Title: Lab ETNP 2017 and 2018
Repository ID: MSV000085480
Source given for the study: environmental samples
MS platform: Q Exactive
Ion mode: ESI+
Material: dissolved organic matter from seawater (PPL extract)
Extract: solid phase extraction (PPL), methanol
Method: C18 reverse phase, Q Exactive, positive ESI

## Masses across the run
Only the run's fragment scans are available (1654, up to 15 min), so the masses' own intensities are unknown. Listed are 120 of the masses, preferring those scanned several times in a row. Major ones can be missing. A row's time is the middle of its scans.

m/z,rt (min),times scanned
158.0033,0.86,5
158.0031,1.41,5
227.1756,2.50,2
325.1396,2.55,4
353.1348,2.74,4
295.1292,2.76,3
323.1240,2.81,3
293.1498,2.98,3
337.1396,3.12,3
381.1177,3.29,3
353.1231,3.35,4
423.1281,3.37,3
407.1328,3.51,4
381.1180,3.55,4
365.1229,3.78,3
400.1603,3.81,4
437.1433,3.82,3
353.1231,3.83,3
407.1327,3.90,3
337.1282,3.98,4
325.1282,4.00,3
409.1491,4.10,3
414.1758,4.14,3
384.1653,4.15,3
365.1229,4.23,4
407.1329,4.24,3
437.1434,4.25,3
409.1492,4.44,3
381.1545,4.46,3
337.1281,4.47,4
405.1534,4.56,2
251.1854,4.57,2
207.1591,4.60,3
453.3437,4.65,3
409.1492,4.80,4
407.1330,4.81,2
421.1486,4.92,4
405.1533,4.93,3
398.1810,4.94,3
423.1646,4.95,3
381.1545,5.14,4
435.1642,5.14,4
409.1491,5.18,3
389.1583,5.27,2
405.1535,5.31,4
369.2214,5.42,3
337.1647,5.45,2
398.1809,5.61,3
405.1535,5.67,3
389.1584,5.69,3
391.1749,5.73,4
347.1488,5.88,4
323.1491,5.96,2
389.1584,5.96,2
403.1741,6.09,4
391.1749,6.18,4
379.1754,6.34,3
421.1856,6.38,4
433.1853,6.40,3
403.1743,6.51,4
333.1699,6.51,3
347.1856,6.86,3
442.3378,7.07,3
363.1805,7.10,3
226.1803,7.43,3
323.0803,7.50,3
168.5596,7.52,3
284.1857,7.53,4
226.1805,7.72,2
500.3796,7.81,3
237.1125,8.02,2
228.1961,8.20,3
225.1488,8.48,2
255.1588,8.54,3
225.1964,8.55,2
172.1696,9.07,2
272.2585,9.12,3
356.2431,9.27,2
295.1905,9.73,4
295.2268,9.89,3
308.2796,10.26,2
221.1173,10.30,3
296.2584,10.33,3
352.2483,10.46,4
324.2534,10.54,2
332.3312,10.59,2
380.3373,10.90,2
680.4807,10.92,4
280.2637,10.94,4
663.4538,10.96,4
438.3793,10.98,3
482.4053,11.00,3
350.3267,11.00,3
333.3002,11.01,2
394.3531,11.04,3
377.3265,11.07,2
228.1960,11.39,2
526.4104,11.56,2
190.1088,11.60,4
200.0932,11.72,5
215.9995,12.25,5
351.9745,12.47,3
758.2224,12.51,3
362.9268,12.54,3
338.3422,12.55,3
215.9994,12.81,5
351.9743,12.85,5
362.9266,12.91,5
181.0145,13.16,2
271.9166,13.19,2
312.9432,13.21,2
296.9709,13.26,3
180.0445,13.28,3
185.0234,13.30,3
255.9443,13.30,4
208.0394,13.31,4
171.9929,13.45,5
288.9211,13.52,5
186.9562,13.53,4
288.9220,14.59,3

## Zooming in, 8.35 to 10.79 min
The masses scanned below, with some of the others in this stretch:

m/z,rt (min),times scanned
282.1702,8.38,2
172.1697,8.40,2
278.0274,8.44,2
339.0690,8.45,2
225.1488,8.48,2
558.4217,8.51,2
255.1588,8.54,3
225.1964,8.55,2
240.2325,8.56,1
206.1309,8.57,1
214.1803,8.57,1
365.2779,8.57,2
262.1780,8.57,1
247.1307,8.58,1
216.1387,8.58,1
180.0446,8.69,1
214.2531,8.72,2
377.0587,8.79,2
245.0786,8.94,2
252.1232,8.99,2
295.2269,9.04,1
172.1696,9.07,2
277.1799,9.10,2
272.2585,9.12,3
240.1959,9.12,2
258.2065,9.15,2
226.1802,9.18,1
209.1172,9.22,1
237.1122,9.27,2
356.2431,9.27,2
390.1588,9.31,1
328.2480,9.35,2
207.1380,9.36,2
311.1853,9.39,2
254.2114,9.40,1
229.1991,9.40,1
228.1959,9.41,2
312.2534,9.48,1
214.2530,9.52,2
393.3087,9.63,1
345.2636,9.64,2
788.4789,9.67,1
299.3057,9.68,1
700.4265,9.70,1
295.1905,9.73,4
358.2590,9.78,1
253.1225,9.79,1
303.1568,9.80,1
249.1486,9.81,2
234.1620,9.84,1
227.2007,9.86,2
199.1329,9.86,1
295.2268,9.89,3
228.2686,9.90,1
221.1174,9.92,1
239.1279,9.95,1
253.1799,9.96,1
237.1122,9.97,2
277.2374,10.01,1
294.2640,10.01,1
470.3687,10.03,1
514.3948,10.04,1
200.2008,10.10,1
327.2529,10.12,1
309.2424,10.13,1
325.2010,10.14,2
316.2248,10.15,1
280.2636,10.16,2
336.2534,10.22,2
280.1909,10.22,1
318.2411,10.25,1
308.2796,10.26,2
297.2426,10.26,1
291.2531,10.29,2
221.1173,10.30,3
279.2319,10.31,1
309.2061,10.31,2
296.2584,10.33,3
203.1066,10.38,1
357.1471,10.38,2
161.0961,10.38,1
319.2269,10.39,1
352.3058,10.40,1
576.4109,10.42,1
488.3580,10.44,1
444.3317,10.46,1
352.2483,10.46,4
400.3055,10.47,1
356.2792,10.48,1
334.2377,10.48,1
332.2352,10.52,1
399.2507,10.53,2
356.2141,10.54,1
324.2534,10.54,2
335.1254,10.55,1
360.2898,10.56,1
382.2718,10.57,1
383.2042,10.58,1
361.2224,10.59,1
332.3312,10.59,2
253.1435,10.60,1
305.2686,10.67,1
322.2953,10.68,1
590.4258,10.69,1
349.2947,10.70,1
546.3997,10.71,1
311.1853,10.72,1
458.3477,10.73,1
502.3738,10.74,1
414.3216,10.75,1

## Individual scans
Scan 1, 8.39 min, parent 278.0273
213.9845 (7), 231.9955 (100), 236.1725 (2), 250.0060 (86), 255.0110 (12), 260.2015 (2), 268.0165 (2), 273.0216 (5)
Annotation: Reads as metal adduct ion. (p = 0.59)

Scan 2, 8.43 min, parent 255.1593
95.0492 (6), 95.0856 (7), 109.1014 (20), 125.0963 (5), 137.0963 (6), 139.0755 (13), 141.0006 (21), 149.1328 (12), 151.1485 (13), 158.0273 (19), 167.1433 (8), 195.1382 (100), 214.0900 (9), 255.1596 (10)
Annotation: Ion C14H23O4+, likely [M+H]+ of C14H22O4; structure open. (p = 0.88).
Fragment ions: 255.1596: precursor | 195.1382: C12H19O2+ (loss of C2H4O2) | 167.1433: C11H19O+ (loss of C3H4O3) | 151.1485: C11H19+ | 149.1328: C11H17+ | 139.0755: C8H11O2+ | 137.0963: C9H13O+ | 125.0963: C8H13O+ | 109.1014: C8H13+ | 95.0856: C7H11+ | 95.0492: C6H7O+

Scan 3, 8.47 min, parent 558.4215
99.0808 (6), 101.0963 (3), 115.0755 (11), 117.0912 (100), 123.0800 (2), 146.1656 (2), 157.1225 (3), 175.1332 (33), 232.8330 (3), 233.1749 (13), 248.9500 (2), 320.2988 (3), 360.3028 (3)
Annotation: [M+NH4]+ of C27H56O10; best candidate, uncertain: PPG (9), CC(O)COC(C)COC(C)COC(C)COC(C)COC(C)COC(C)COC(C)COC(C)CO. (p = 0.66).
Fragment ions: 233.1749: C12H25O4+ | 175.1332: C9H19O3+ | 117.0912: C6H13O2+ | 115.0755: C6H11O2+ | 99.0808: C6H11O+
Chance of each structure for C27H56O10 [M+NH4]+: PPG (9), CC(O)COC(C)COC(C)COC(C)COC(C)COC(C)COC(C)COC(C)COC(C)CO: 66% | not listed: 34%

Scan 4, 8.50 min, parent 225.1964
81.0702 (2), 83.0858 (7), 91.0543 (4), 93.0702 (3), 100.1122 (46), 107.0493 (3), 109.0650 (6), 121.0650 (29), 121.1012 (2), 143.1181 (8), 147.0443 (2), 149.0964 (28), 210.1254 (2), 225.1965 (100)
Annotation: Likely Dicyclohexylurea, O=C(NC1CCCCC1)NC1CCCCC1 or a close isomer (C13H24N2O, [M+H]+). (p = 0.78).
Fragment ions: 225.1965: precursor | 143.1181: C7H15N2O+ (loss of C6H10) | 121.1012: C9H13+ | 121.0650: C8H9O+ | 109.0650: C7H9O+ | 107.0493: C7H7O+ | 100.1122: C6H14N+ | 93.0702: C7H9+ | 91.0543: C7H7+ | 83.0858: C6H11+
Chance of each structure for C13H24N2O [M+H]+: Dicyclohexylurea, O=C(NC1CCCCC1)NC1CCCCC1: 50% | not listed: 50%

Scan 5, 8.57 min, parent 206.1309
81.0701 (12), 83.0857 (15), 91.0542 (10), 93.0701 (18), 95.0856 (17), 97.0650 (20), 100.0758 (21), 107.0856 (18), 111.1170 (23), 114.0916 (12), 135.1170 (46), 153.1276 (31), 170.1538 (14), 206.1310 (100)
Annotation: Tentative composition C10H21ClNO+. (p = 0.80).
Fragment ions: 206.1310: precursor | 170.1538: C10H20NO+ (loss of HCl) | 114.0916: C6H12NO+ (loss of C4H9Cl) | 111.1170: C8H15+ (loss of C2H6ClNO) | 107.0856: C8H11+ | 100.0758: C5H10NO+ | 97.0650: C6H9O+ | 95.0856: C7H11+ | 93.0701: C7H9+ | 83.0857: C6H11+ | 81.0701: C6H9+

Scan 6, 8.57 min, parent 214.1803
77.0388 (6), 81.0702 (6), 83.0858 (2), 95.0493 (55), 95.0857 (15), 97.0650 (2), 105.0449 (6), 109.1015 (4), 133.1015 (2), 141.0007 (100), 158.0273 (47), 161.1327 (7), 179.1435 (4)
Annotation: Ion formula C12H24NO2+; adduct and structure open. Much of the strong signal is not assigned to this ion.

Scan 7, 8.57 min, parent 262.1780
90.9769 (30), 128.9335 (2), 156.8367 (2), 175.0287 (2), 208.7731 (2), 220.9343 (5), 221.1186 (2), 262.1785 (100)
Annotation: Reads as inorganic or metal-containing ion. (p = 0.80)

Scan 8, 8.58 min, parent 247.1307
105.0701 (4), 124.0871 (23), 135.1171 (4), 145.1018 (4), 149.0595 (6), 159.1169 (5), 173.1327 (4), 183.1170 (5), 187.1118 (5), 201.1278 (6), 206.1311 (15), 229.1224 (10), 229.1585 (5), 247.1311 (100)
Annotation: Ion C13H20NaO3+, likely [M+Na]+ of C13H20O3; structure open. (p = 0.77).
Fragment ions: 247.1311: precursor | 206.1311: C13H18O2+• | 187.1118: C13H15O+ | 173.1327: C13H17+ | 159.1169: C12H15+ | 149.0595: C9H9O2+ | 145.1018: C11H13+ | 135.1171: C10H15+ | 105.0701: C8H9+

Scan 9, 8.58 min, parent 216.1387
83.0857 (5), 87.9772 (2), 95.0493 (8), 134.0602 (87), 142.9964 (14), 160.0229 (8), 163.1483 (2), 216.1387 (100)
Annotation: Ion C14H18NO+, likely [M+H]+ of C14H17NO; structure open. (p = 0.87).
Fragment ions: 216.1387: precursor | 134.0602: C8H8NO+ (loss of C6H10) | 95.0493: C6H7O+ | 83.0857: C6H11+
Chance of each structure for C14H17NO [M+H]+: 2-cyclohexyl-3H-isoindol-1-one, O=C1c2ccccc2CN1C1CCCCC1: 41% | not listed: 59%

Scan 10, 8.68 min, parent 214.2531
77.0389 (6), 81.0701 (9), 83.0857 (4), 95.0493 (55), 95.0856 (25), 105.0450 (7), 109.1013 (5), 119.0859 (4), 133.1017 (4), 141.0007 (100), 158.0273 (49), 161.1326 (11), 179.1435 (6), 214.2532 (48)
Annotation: Tentative composition C14H32N+. Much of the strong signal is not assigned to this ion.

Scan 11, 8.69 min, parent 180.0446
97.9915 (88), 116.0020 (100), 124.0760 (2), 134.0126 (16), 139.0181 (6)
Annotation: Probably not a sample metabolite as such: calcium adduct ion, CaC6H10N3O+. (p = 0.90)

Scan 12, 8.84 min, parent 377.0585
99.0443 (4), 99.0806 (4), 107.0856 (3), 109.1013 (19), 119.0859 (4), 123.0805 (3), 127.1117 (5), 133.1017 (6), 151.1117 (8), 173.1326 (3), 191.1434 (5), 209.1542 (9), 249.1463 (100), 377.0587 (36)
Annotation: Fragments with one fitting formula: 151.1117 C10H15O+, 133.1017 C10H13+, 109.1013 C8H13+. No formula scored well. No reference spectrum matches.

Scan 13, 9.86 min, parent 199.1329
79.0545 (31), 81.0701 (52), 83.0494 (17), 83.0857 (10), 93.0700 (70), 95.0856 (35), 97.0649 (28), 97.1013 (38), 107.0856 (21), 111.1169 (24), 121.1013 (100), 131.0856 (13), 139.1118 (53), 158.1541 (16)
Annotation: Ion formula C11H19O3+; adduct and structure open. (p = 1.00).
Fragment ions: 139.1118: C9H15O+ (loss of C2H4O2) | 131.0856: C10H11+ | 121.1013: C9H13+ (loss of C2H6O3) | 111.1169: C8H15+ (loss of C3H4O3) | 107.0856: C8H11+ (loss of C3H8O3) | 97.1013: C7H13+ | 97.0649: C6H9O+ | 95.0856: C7H11+ | 93.0700: C7H9+ | 83.0857: C6H11+ | 83.0494: C5H7O+ | 81.0701: C6H9+ | 79.0545: C6H7+

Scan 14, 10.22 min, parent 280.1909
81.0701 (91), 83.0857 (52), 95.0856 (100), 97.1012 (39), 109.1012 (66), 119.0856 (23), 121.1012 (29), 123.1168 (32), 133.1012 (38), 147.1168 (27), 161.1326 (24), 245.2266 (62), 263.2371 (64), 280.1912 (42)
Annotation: Tentative composition C16H26NO3+. (p = 0.61).
Fragment ions: 280.1912: precursor | 161.1326: C12H17+ | 147.1168: C11H15+ | 133.1012: C10H13+ | 123.1168: C9H15+ | 121.1012: C9H13+ | 119.0856: C9H11+ | 109.1012: C8H13+ | 97.1012: C7H13+ | 95.0856: C7H11+ | 83.0857: C6H11+ | 81.0701: C6H9+

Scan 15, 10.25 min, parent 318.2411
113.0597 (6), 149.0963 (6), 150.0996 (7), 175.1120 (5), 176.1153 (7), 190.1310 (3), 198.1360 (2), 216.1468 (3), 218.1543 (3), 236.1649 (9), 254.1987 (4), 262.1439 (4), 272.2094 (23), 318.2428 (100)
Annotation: Fragments with one fitting formula: 149.0963 C10H13O+, 113.0597 C6H9O2+. No formula scored well. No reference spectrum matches.

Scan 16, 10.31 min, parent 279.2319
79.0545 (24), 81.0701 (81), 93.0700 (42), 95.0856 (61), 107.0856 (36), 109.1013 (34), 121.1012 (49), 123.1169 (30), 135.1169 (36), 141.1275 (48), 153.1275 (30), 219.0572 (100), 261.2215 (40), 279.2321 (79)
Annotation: Ion formula C18H31O2+; adduct and structure open. (p = 1.00).
Fragment ions: 279.2321: precursor | 261.2215: C18H29O+ (loss of H2O) | 153.1275: C10H17O+ | 141.1275: C9H17O+ | 135.1169: C10H15+ | 123.1169: C9H15+ | 121.1012: C9H13+ | 109.1013: C8H13+ | 107.0856: C8H11+ | 95.0856: C7H11+ | 93.0700: C7H9+ | 81.0701: C6H9+ | 79.0545: C6H7+

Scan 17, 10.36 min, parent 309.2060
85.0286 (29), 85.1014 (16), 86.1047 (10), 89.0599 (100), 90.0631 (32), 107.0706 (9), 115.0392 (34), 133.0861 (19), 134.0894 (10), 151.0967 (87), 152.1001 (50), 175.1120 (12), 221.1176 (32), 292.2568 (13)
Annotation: Ion C18H29O4+, likely [M+H]+ of C18H28O4; structure open. (p = 0.82).
Fragment ions: 221.1176: C13H17O3+ (loss of C5H12O) | 175.1120: C12H15O+ | 151.0967: C6H15O4+ | 115.0392: C5H7O3+ | 107.0706: C4H11O3+ | 85.1014: C6H13+ | 85.0286: C4H5O2+

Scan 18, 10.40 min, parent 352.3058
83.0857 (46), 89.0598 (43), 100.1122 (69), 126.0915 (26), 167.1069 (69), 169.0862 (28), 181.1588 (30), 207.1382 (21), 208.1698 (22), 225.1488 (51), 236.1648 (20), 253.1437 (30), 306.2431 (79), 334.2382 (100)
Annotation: Ion formula C18H42NO5+; adduct and structure open.

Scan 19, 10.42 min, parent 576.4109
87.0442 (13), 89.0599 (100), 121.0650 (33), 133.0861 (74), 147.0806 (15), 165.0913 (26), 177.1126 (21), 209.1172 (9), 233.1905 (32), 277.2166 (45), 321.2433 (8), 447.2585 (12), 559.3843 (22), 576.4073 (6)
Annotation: [M+NH4]+ of C30H54O9; best candidate, uncertain: Anapoe-X-114, CC(C)(C)CC(C)(C)c1ccc(OCCOCCOCCOCCOCCOCCOCCOCCO)cc1. (p = 0.53).
Fragment ions: 576.4073: precursor | 559.3843: C30H55O9+ (loss of NH3) | 447.2585: C22H39O9+ | 277.2166: C18H29O2+ | 233.1905: C16H25O+ | 209.1172: C12H17O3+ | 177.1126: C8H17O4+ | 165.0913: C10H13O2+ | 147.0806: C10H11O+ | 133.0861: C6H13O3+ | 121.0650: C8H9O+ | 89.0599: C4H9O2+ | 87.0442: C4H7O2+
Chance of each structure for C30H54O9 [M+NH4]+: Anapoe-X-114, CC(C)(C)CC(C)(C)c1ccc(OCCOCCOCCOCCOCCOCCOCCOCCO)cc1: 53% | CCCCCCCCc1ccc(OCCOCCOCCOCCOCCOCCOCCOCCO)cc1: 11% | not listed: 36%

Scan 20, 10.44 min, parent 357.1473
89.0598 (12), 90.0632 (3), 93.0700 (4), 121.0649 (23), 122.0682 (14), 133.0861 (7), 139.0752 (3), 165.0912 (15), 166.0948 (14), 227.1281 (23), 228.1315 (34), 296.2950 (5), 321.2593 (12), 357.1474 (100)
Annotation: Fragments with one fitting formula: 165.0912 C10H13O2+, 133.0861 C6H13O3+, 121.0649 C8H9O+, 93.0700 C7H9+, 89.0598 C4H9O2+. Often a marker: 133.0861 (polyethylene glycol unit), 89.0598 (polyethylene glycol unit); isomers are possible. No formula scored well. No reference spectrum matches.

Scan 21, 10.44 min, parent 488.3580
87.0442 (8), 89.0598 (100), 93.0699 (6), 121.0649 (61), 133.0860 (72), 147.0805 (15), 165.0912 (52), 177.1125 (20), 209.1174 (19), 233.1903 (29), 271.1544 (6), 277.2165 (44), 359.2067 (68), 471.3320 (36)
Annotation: Likely CC(C)(C)CC(C)(C)c1ccc(OCCOCCOCCOCCOCCOCCO)cc1 (C26H46O7, [M+NH4]+). (p = 0.78).
Fragment ions: 471.3320: C26H47O7+ (loss of NH3) | 359.2067: C18H31O7+ | 271.1544: C14H23O5+ | 233.1903: C16H25O+ | 209.1174: C12H17O3+ | 165.0912: C10H13O2+ | 147.0805: C10H11O+ | 121.0649: C8H9O+ | 93.0699: C7H9+ | 87.0442: C4H7O2+
Chance of each structure for C26H46O7 [M+NH4]+: CC(C)(C)CC(C)(C)c1ccc(OCCOCCOCCOCCOCCOCCO)cc1: 78% | not listed: 22%

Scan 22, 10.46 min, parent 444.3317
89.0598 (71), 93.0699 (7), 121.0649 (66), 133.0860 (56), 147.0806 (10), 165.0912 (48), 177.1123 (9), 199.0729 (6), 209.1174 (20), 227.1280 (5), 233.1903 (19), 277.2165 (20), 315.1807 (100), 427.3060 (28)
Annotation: Likely CC(C)(C)CC(C)(C)c1ccc(OCCOCCOCCOCCOCCO)cc1 (C24H42O6, [M+NH4]+). (p = 0.76).
Fragment ions: 427.3060: C24H43O6+ (loss of NH3) | 315.1807: C16H27O6+ | 233.1903: C16H25O+ | 227.1280: C12H19O4+ | 209.1174: C12H17O3+ | 165.0912: C10H13O2+ | 147.0806: C10H11O+ | 121.0649: C8H9O+ | 93.0699: C7H9+
Chance of each structure for C24H42O6 [M+NH4]+: CC(C)(C)CC(C)(C)c1ccc(OCCOCCOCCOCCOCCO)cc1: 76% | not listed: 24%

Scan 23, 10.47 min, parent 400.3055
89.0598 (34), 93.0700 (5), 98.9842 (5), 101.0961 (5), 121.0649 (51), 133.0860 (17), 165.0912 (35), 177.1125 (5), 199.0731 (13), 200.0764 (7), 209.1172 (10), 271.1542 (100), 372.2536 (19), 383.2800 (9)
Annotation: Likely Triton X-45(n=4), CC(C)(C)CC(C)(C)c1ccc(OCCOCCOCCOCCO)cc1 (C22H38O5, [M+NH4]+). (p = 0.77). Class: Benzene and substituted derivatives.
Fragment ions: 383.2800: C22H39O5+ (loss of NH3) | 271.1542: C14H23O5+ | 209.1172: C12H17O3+ | 165.0912: C10H13O2+ | 121.0649: C8H9O+ | 101.0961: C6H13O+ | 93.0700: C7H9+
Chance of each structure for C22H38O5 [M+NH4]+: Triton X-45(n=4), CC(C)(C)CC(C)(C)c1ccc(OCCOCCOCCOCCO)cc1: 77% | not listed: 23%

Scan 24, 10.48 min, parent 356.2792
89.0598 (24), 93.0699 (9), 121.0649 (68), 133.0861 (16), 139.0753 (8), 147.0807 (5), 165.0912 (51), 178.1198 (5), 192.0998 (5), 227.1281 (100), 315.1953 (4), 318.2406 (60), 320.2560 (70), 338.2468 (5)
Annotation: [M+NH4]+ of C20H34O4; best candidate, uncertain: CC(C)(C)CC(C)(C)c1ccc(OCCOCCOCCO)cc1. (p = 0.69).
Fragment ions: 227.1281: C12H19O4+ | 165.0912: C10H13O2+ | 147.0807: C10H11O+ | 139.0753: C8H11O2+ | 121.0649: C8H9O+ | 93.0699: C7H9+
Chance of each structure for C20H34O4 [M+NH4]+: CC(C)(C)CC(C)(C)c1ccc(OCCOCCOCCO)cc1: 69% | CCCCCC(C)(C)c1ccc(OCCOCCOCCO)cc1: 3% | not listed: 28%

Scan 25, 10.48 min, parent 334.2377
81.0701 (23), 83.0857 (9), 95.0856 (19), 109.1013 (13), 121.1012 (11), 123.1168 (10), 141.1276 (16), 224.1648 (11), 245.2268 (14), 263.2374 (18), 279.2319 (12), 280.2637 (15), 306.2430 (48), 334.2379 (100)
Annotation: Tentative composition C20H32NO3+. (p = 0.82).
Fragment ions: 334.2379: precursor | 306.2430: C19H32NO2+ (loss of CO) | 279.2319: C18H31O2+ (loss of C2HNO) | 263.2374: C18H31O+ (loss of C2HNO2) | 245.2268: C18H29+ (loss of C2H3NO3) | 224.1648: C13H22NO2+ | 141.1276: C9H17O+ | 123.1168: C9H15+ | 121.1012: C9H13+ | 109.1013: C8H13+ | 95.0856: C7H11+ | 83.0857: C6H11+ | 81.0701: C6H9+

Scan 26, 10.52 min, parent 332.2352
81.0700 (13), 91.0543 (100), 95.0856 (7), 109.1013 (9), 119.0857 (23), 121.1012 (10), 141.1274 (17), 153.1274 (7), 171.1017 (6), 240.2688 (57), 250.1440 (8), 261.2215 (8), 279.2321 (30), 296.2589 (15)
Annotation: Mass differences fit HCl to 296.2589. Fragments with one fitting formula: 153.1274 C10H17O+, 141.1274 C9H17O+, 121.1012 C9H13+, 119.0857 C9H11+, 109.1013 C8H13+, 95.0856 C7H11+, 91.0543 C7H7+, 81.0700 C6H9+. Often a marker: 91.0543 (benzyl or tropylium); isomers are possible. No formula scored well. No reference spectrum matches.

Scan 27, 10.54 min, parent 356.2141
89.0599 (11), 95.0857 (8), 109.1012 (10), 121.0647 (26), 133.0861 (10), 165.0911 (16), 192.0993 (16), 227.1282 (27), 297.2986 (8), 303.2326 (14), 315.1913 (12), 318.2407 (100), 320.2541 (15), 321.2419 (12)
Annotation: Fragments with one fitting formula: 133.0861 C6H13O3+, 121.0647 C8H9O+, 109.1012 C8H13+, 95.0857 C7H11+, 89.0599 C4H9O2+. No formula scored well. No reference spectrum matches.

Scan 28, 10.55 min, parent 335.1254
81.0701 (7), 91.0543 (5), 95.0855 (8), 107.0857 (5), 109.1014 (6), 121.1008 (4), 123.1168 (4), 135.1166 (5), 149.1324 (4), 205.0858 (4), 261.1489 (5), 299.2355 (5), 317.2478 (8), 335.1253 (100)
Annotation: Likely Benzyl butyl phthalate, CCCCOC(=O)c1ccccc1C(=O)OCc1ccccc1 or a close isomer (C19H20O4, [M+Na]+). This ion alone may not settle the call. (p = 0.87).
Fragment ions: 335.1253: precursor | 205.0858: C12H13O3+ | 149.1324: C11H17+ | 135.1166: C10H15+ | 123.1168: C9H15+ | 121.1008: C9H13+ | 109.1014: C8H13+ | 107.0857: C8H11+ | 95.0855: C7H11+ | 91.0543: C7H7+ | 81.0701: C6H9+

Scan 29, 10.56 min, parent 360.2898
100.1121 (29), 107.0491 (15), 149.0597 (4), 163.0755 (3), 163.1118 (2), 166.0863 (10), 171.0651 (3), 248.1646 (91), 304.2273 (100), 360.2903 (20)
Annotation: Likely CC(C)(C)c1cc(CCC(=O)NC2CCCCC2)cc(C(C)(C)C)c1O (C23H37NO2, [M+H]+). (p = 0.74).
Fragment ions: 360.2903: precursor | 304.2273: C19H30NO2+ (loss of C4H8) | 248.1646: C15H22NO2+ | 166.0863: C9H12NO2+ | 107.0491: C7H7O+ hydroxybenzyl | 100.1121: C6H14N+
Chance of each structure for C23H37NO2 [M+H]+: CC(C)(C)c1cc(CCC(=O)NC2CCCCC2)cc(C(C)(C)C)c1O: 74% | not listed: 26%

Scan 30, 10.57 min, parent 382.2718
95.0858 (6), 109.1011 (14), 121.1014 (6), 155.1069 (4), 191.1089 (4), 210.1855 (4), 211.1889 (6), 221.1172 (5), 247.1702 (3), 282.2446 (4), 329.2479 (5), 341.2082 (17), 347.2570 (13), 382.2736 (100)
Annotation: Appears at about the same time as scan 29, and together they fit one molecule, C23H37NO2, as [M+H]+ there and [M+Na]+ here. The ion is then C23H37NNaO2+.
Fragment ions: 382.2736: precursor | 329.2479: C22H33O2+ (loss of CH4NNa) | 247.1702: C16H23O2+ | 210.1855: C13H24NO+ | 155.1069: C9H15O2+ | 121.1014: C9H13+ | 109.1011: C8H13+ | 95.0858: C7H11+

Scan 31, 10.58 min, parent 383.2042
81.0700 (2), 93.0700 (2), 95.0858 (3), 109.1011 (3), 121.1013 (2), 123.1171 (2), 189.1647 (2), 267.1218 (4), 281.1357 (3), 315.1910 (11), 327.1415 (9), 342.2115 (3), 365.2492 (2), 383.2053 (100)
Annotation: Tentative composition C18H32NaO7+. (p = 0.65).
Fragment ions: 383.2053: precursor | 327.1415: C14H24NaO7+ (loss of C4H8) | 281.1357: C13H22NaO5+ | 189.1647: C14H21+ | 123.1171: C9H15+ | 121.1013: C9H13+ | 109.1011: C8H13+ | 95.0858: C7H11+ | 93.0700: C7H9+ | 81.0700: C6H9+

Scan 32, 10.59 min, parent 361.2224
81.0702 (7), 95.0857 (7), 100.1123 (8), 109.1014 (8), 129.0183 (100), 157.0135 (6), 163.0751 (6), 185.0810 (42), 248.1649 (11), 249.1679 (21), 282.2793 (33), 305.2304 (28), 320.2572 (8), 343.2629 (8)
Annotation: Likely Tributyl citrate, CCCCOC(=O)CC(O)(CC(=O)OCCCC)C(=O)OCCCC or a close isomer (C18H32O7, [M+H]+). (p = 0.81).
Fragment ions: 185.0810: C9H13O4+ | 163.0751: C10H11O2+ | 157.0135: C6H5O5+ | 129.0183: C5H5O4+ | 109.1014: C8H13+ | 95.0857: C7H11+ | 81.0702: C6H9+
Chance of each structure for C18H32O7 [M+H]+: Tributyl citrate, CCCCOC(=O)CC(O)(CC(=O)OCCCC)C(=O)OCCCC: 29% | dibutyl 2-(1-butylperoxyethenyl)-2-hydroxybutanedioate, C=C(OOCCCC)C(O)(CC(=O)OCCCC)C(=O)OCCCC: 7% | tris(2-methylpropyl) 2-hydroxypropane-1,2,3-tricarboxylate, CC(C)COC(=O)CC(O)(CC(=O)OCC(C)C)C(=O)OCC(C)C: 6% | not listed: 58%

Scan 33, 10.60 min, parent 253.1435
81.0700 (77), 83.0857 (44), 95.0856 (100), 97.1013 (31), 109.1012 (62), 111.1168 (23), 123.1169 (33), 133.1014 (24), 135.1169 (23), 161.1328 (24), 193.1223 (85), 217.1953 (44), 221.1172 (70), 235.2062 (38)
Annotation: Ion C14H21O4+, likely [M+H]+ of C14H20O4; structure open. (p = 0.78).
Fragment ions: 221.1172: C13H17O3+ (loss of CH4O) | 193.1223: C12H17O2+ (loss of C2H4O2) | 161.1328: C12H17+ (loss of C2H4O4) | 135.1169: C10H15+ | 133.1014: C10H13+ | 123.1169: C9H15+ | 111.1168: C8H15+ | 109.1012: C8H13+ | 97.1013: C7H13+ | 95.0856: C7H11+ | 83.0857: C6H11+ | 81.0700: C6H9+

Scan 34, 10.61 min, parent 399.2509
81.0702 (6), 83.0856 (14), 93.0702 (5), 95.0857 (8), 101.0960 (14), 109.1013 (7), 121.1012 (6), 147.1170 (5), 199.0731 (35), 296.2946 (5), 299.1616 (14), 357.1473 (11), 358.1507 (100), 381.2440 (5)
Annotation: Ion formula C18H40O7P+; adduct and structure open.

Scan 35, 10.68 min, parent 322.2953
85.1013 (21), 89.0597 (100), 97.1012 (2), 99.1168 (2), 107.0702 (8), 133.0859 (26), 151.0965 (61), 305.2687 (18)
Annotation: Tentatively 2-[2-(2-undecoxyethoxy)ethoxy]ethanol, CCCCCCCCCCCOCCOCCOCCO or a related isomer (C17H36O4, [M+NH4]+). (p = 0.69).
Fragment ions: 305.2687: C17H37O4+ (loss of NH3) | 151.0965: C6H15O4+ | 107.0702: C4H11O3+ | 85.1013: C6H13+

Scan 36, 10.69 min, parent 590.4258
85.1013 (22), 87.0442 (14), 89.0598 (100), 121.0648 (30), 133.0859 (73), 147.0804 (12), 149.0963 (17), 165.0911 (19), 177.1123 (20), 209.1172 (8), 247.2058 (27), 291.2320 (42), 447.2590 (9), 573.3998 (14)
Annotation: Tentatively CCCCCCCCCc1ccc(OCCOCCOCCOCCOCCOCCOCCOCCO)cc1 or a related isomer (C31H56O9, [M+NH4]+). (p = 0.52).
Fragment ions: 573.3998: C31H57O9+ (loss of NH3) | 447.2590: C22H39O9+ | 291.2320: C19H31O2+ | 247.2058: C17H27O+ | 209.1172: C12H17O3+ | 165.0911: C10H13O2+ | 149.0963: C10H13O+ | 147.0804: C10H11O+ | 121.0648: C8H9O+ | 87.0442: C4H7O2+ | 85.1013: C6H13+
Chance of each structure for C31H56O9 [M+NH4]+: CCCCCCCCCc1ccc(OCCOCCOCCOCCOCCOCCOCCOCCO)cc1: 30% | CCCCCCC(C)(C)c1ccc(OCCOCCOCCOCCOCCOCCOCCOCCO)cc1: 20% | not listed: 50%

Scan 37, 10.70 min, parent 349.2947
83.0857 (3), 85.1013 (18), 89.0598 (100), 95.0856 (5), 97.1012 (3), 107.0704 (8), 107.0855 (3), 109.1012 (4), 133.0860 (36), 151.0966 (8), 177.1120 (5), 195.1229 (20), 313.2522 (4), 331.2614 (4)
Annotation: Tentatively 2-[2-[2-(2-undecoxyethoxy)ethoxy]ethoxy]ethanol, CCCCCCCCCCCOCCOCCOCCOCCO or a related isomer (C19H40O5, [M+H]+). (p = 0.55).
Fragment ions: 195.1229: C8H19O5+ | 151.0966: C6H15O4+ | 109.1012: C8H13+ | 107.0704: C4H11O3+ | 95.0856: C7H11+ | 85.1013: C6H13+

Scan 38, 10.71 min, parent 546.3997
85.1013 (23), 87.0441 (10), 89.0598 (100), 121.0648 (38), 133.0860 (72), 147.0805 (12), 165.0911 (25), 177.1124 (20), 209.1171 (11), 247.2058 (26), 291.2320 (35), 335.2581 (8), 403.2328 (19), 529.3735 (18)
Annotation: Tentatively CCCCCCCCCc1ccc(OCCOCCOCCOCCOCCOCCOCCO)cc1 or a related isomer (C29H52O8, [M+NH4]+). (p = 0.52). Class: Benzene and substituted derivatives.
Fragment ions: 529.3735: C29H53O8+ (loss of NH3) | 403.2328: C20H35O8+ | 291.2320: C19H31O2+ | 247.2058: C17H27O+ | 209.1171: C12H17O3+ | 165.0911: C10H13O2+ | 147.0805: C10H11O+ | 121.0648: C8H9O+ | 87.0441: C4H7O2+ | 85.1013: C6H13+
Chance of each structure for C29H52O8 [M+NH4]+: CCCCCCCCCc1ccc(OCCOCCOCCOCCOCCOCCOCCO)cc1: 22% | CCCCCCC(C)(C)c1ccc(OCCOCCOCCOCCOCCOCCOCCO)cc1: 18% | not listed: 60%

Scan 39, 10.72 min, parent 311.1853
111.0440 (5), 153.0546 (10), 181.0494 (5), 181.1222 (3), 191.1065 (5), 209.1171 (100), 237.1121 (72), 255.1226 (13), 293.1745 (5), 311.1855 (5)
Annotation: Tentative composition C17H27O5+. (p = 0.83).
Fragment ions: 311.1855: precursor | 293.1745: C17H25O4+ (loss of H2O) | 255.1226: C13H19O5+ (loss of C4H8) | 237.1121: C13H17O4+ (loss of C4H10O) | 209.1171: C12H17O3+ | 191.1065: C12H15O2+ | 181.0494: C9H9O4+ | 153.0546: C8H9O3+ | 111.0440: C6H7O2+

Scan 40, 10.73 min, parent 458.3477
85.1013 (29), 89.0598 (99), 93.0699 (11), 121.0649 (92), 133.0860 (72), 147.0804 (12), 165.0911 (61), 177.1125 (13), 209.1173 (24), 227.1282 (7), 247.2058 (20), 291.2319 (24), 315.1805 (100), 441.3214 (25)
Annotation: Ion C25H48NO6+, likely [M+NH4]+ of C25H44O6; structure open. (p = 1.00). Class: Benzene and substituted derivatives.
Fragment ions: 441.3214: C25H45O6+ (loss of NH3) | 315.1805: C16H27O6+ | 247.2058: C17H27O+ | 227.1282: C12H19O4+ | 209.1173: C12H17O3+ | 165.0911: C10H13O2+ | 147.0804: C10H11O+ | 121.0649: C8H9O+ | 93.0699: C7H9+ | 85.1013: C6H13+
Chance of each structure for C25H44O6 [M+NH4]+: CCCCCCC(C)(C)c1ccc(OCCOCCOCCOCCOCCO)cc1: 28% | CCCCCCCCCc1ccc(OCCOCCOCCOCCOCCO)cc1: 14% | not listed: 58%

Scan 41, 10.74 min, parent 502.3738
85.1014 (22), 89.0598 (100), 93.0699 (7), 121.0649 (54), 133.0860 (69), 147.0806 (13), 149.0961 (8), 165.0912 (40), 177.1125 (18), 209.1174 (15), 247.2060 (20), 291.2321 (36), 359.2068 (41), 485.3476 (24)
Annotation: Ion C27H52NO7+, likely [M+NH4]+ of C27H48O7; structure open. (p = 1.00).
Fragment ions: 485.3476: C27H49O7+ (loss of NH3) | 359.2068: C18H31O7+ | 247.2060: C17H27O+ | 209.1174: C12H17O3+ | 165.0912: C10H13O2+ | 149.0961: C10H13O+ | 147.0806: C10H11O+ | 121.0649: C8H9O+ | 93.0699: C7H9+ | 85.1014: C6H13+
Chance of each structure for C27H48O7 [M+NH4]+: CCCCCCC(C)(C)c1ccc(OCCOCCOCCOCCOCCOCCO)cc1: 21% | CCCCCCCCCc1ccc(OCCOCCOCCOCCOCCOCCO)cc1: 14% | not listed: 65%

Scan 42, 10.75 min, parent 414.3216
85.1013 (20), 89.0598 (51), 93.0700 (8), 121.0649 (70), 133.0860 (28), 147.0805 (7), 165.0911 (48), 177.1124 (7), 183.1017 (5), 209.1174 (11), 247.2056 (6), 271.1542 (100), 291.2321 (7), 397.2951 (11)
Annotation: Ion C23H44NO5+, likely [M+NH4]+ of C23H40O5; structure open. (p = 1.00).
Fragment ions: 397.2951: C23H41O5+ (loss of NH3) | 271.1542: C14H23O5+ | 209.1174: C12H17O3+ | 183.1017: C10H15O3+ | 165.0911: C10H13O2+ | 147.0805: C10H11O+ | 121.0649: C8H9O+ | 93.0700: C7H9+ | 85.1013: C6H13+

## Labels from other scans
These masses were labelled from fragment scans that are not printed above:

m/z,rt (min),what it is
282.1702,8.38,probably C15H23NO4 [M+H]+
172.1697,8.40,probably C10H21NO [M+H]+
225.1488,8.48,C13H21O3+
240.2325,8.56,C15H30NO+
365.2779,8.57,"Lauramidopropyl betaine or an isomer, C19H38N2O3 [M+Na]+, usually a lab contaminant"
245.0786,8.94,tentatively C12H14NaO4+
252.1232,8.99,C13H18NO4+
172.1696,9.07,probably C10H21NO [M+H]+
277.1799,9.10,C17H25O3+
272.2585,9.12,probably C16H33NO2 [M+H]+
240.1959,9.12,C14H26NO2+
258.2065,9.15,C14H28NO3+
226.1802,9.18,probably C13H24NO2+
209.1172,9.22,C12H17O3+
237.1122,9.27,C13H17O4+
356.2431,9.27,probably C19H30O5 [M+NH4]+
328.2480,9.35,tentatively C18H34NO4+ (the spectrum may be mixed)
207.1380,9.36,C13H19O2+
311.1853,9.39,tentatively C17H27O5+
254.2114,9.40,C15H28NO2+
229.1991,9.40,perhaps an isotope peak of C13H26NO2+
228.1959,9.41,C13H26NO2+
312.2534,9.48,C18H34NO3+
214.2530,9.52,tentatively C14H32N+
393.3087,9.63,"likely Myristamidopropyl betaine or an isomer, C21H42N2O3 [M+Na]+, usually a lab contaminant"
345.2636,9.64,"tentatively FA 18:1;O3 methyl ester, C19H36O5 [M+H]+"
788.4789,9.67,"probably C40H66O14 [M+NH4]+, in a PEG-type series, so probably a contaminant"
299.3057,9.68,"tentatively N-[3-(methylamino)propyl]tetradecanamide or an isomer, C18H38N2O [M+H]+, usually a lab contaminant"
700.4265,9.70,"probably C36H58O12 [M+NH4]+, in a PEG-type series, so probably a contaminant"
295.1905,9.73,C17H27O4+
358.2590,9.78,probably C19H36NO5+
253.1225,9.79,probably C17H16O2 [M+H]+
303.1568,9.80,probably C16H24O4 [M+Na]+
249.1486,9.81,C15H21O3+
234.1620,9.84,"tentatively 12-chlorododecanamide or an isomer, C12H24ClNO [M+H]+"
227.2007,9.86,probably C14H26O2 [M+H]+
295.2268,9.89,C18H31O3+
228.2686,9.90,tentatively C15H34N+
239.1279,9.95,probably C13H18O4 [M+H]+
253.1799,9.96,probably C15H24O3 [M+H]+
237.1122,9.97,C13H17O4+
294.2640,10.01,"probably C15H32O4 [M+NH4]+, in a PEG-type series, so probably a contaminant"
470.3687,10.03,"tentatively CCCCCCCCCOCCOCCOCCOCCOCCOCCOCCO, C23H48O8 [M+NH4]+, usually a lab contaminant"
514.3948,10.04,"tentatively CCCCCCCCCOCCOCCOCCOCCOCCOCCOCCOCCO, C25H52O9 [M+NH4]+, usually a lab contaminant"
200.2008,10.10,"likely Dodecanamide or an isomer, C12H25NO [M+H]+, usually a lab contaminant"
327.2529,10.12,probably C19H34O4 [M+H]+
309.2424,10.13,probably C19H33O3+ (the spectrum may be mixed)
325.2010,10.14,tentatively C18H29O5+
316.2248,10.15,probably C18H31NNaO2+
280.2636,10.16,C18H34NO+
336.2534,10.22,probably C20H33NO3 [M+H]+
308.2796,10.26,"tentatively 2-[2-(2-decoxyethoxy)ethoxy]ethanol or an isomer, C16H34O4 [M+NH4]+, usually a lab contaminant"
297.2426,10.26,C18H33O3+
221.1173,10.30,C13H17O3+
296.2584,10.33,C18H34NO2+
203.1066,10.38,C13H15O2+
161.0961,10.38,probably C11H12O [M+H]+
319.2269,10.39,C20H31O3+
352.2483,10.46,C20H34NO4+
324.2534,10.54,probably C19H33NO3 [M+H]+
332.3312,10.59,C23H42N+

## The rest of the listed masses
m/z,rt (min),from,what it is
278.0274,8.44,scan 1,probably a metal adduct ion
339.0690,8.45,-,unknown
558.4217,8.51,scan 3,"tentatively PPG (9), C27H56O10 [M+NH4]+, usually a lab contaminant"
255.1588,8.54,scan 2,probably C14H22O4 [M+H]+
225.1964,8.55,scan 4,"likely Dicyclohexylurea or an isomer, C13H24N2O [M+H]+, usually a lab contaminant"
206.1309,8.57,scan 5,tentatively C10H21ClNO+
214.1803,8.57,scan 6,probably C12H24NO2+ (the spectrum may be mixed)
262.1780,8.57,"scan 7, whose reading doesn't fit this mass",unknown
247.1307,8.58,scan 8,probably C13H20O3 [M+Na]+
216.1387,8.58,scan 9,probably C14H17NO [M+H]+
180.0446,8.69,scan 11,probably a calcium adduct ion
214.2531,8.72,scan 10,tentatively C14H32N+ (the spectrum may be mixed)
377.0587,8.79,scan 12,unknown
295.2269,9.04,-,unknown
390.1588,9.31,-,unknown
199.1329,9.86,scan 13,C11H19O3+
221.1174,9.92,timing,probably [M+H-H2O]+ of the molecule that gives 239.1279 (C13H18O4)
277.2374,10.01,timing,"probably [M+H]+ of the molecule that gives 294.2640 (C15H32O4), in a PEG-type series, so probably a contaminant"
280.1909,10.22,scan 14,tentatively C16H26NO3+
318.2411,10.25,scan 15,unknown
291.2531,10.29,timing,"probably [M+H]+ of the molecule that gives 308.2796 (tentatively 2-[2-(2-decoxyethoxy)ethoxy]ethanol or an isomer), usually a lab contaminant"
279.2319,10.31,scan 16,C18H31O2+
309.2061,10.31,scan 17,probably C18H28O4 [M+H]+
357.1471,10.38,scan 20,unknown
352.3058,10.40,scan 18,probably C18H42NO5+
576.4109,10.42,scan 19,"tentatively Anapoe-X-114, C30H54O9 [M+NH4]+, usually a lab contaminant"
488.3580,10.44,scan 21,"likely CC(C)(C)CC(C)(C)c1ccc(OCCOCCOCCOCCOCCOCCO)cc1, C26H46O7 [M+NH4]+, usually a lab contaminant"
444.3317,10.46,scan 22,"likely CC(C)(C)CC(C)(C)c1ccc(OCCOCCOCCOCCOCCO)cc1, C24H42O6 [M+NH4]+, usually a lab contaminant"
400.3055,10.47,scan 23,"likely Triton X-45(n=4), C22H38O5 [M+NH4]+, usually a lab contaminant"
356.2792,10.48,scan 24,"tentatively CC(C)(C)CC(C)(C)c1ccc(OCCOCCOCCO)cc1, C20H34O4 [M+NH4]+, usually a lab contaminant"
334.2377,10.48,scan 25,tentatively C20H32NO3+
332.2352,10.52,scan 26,unknown
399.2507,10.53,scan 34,probably C18H40O7P+
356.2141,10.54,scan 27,unknown
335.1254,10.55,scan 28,"likely Benzyl butyl phthalate or an isomer, C19H20O4 [M+Na]+, usually a lab contaminant"
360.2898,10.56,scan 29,"likely CC(C)(C)c1cc(CCC(=O)NC2CCCCC2)cc(C(C)(C)C)c1O, C23H37NO2 [M+H]+, usually a lab contaminant"
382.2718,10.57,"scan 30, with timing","probably [M+Na]+ of the molecule that gives 360.2898 (C23H37NO2), usually a lab contaminant"
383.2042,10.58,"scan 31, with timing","probably [M+Na]+ of the molecule that gives 361.2224 (likely Tributyl citrate or an isomer), usually a lab contaminant"
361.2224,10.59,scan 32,"likely Tributyl citrate or an isomer, C18H32O7 [M+H]+, usually a lab contaminant"
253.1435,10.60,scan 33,probably C14H20O4 [M+H]+
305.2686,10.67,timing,"probably [M+H]+ of the molecule that gives 322.2953 (tentatively 2-[2-(2-undecoxyethoxy)ethoxy]ethanol or an isomer), usually a lab contaminant"
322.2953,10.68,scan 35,"tentatively 2-[2-(2-undecoxyethoxy)ethoxy]ethanol or an isomer, C17H36O4 [M+NH4]+, usually a lab contaminant"
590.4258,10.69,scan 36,"tentatively CCCCCCCCCc1ccc(OCCOCCOCCOCCOCCOCCOCCOCCO)cc1 or an isomer, C31H56O9 [M+NH4]+, usually a lab contaminant"
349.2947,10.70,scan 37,"tentatively 2-[2-[2-(2-undecoxyethoxy)ethoxy]ethoxy]ethanol or an isomer, C19H40O5 [M+H]+, usually a lab contaminant"
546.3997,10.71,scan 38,"tentatively CCCCCCCCCc1ccc(OCCOCCOCCOCCOCCOCCOCCO)cc1 or an isomer, C29H52O8 [M+NH4]+, usually a lab contaminant"
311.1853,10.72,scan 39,tentatively C17H27O5+
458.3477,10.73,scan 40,"probably C25H44O6 [M+NH4]+, in a PEG-type series, so probably a contaminant"
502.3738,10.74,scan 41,"probably C27H48O7 [M+NH4]+, in a PEG-type series, so probably a contaminant"
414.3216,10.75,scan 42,"probably C23H40O5 [M+NH4]+, in a PEG-type series, so probably a contaminant"

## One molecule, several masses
- At 9.95 min, 2 masses probably come from one molecule, C13H18O4: 239.1279 [M+H]+ and 221.1174 [M+H-H2O]+.
- At 10.01 min, 2 masses probably come from one molecule, C15H32O4, in a PEG-type series, so probably a contaminant: 294.2640 [M+NH4]+ and 277.2374 [M+H]+.
- At 10.26 min, 2 masses probably come from one molecule, tentatively 2-[2-(2-decoxyethoxy)ethoxy]ethanol or an isomer (C16H34O4), usually a lab contaminant: 308.2796 [M+NH4]+ and 291.2531 [M+H]+.
- At 10.56 min, 2 masses probably come from one molecule, likely CC(C)(C)c1cc(CCC(=O)NC2CCCCC2)cc(C(C)(C)C)c1O (C23H37NO2), usually a lab contaminant: 360.2898 [M+H]+ and 382.2718 [M+Na]+.
- At 10.59 min, 2 masses probably come from one molecule, likely Tributyl citrate or an isomer (C18H32O7), usually a lab contaminant: 361.2224 [M+H]+ and 383.2042 [M+Na]+.
- At 10.68 min, 2 masses probably come from one molecule, tentatively 2-[2-(2-undecoxyethoxy)ethoxy]ethanol or an isomer (C17H36O4), usually a lab contaminant: 322.2953 [M+NH4]+ and 305.2686 [M+H]+.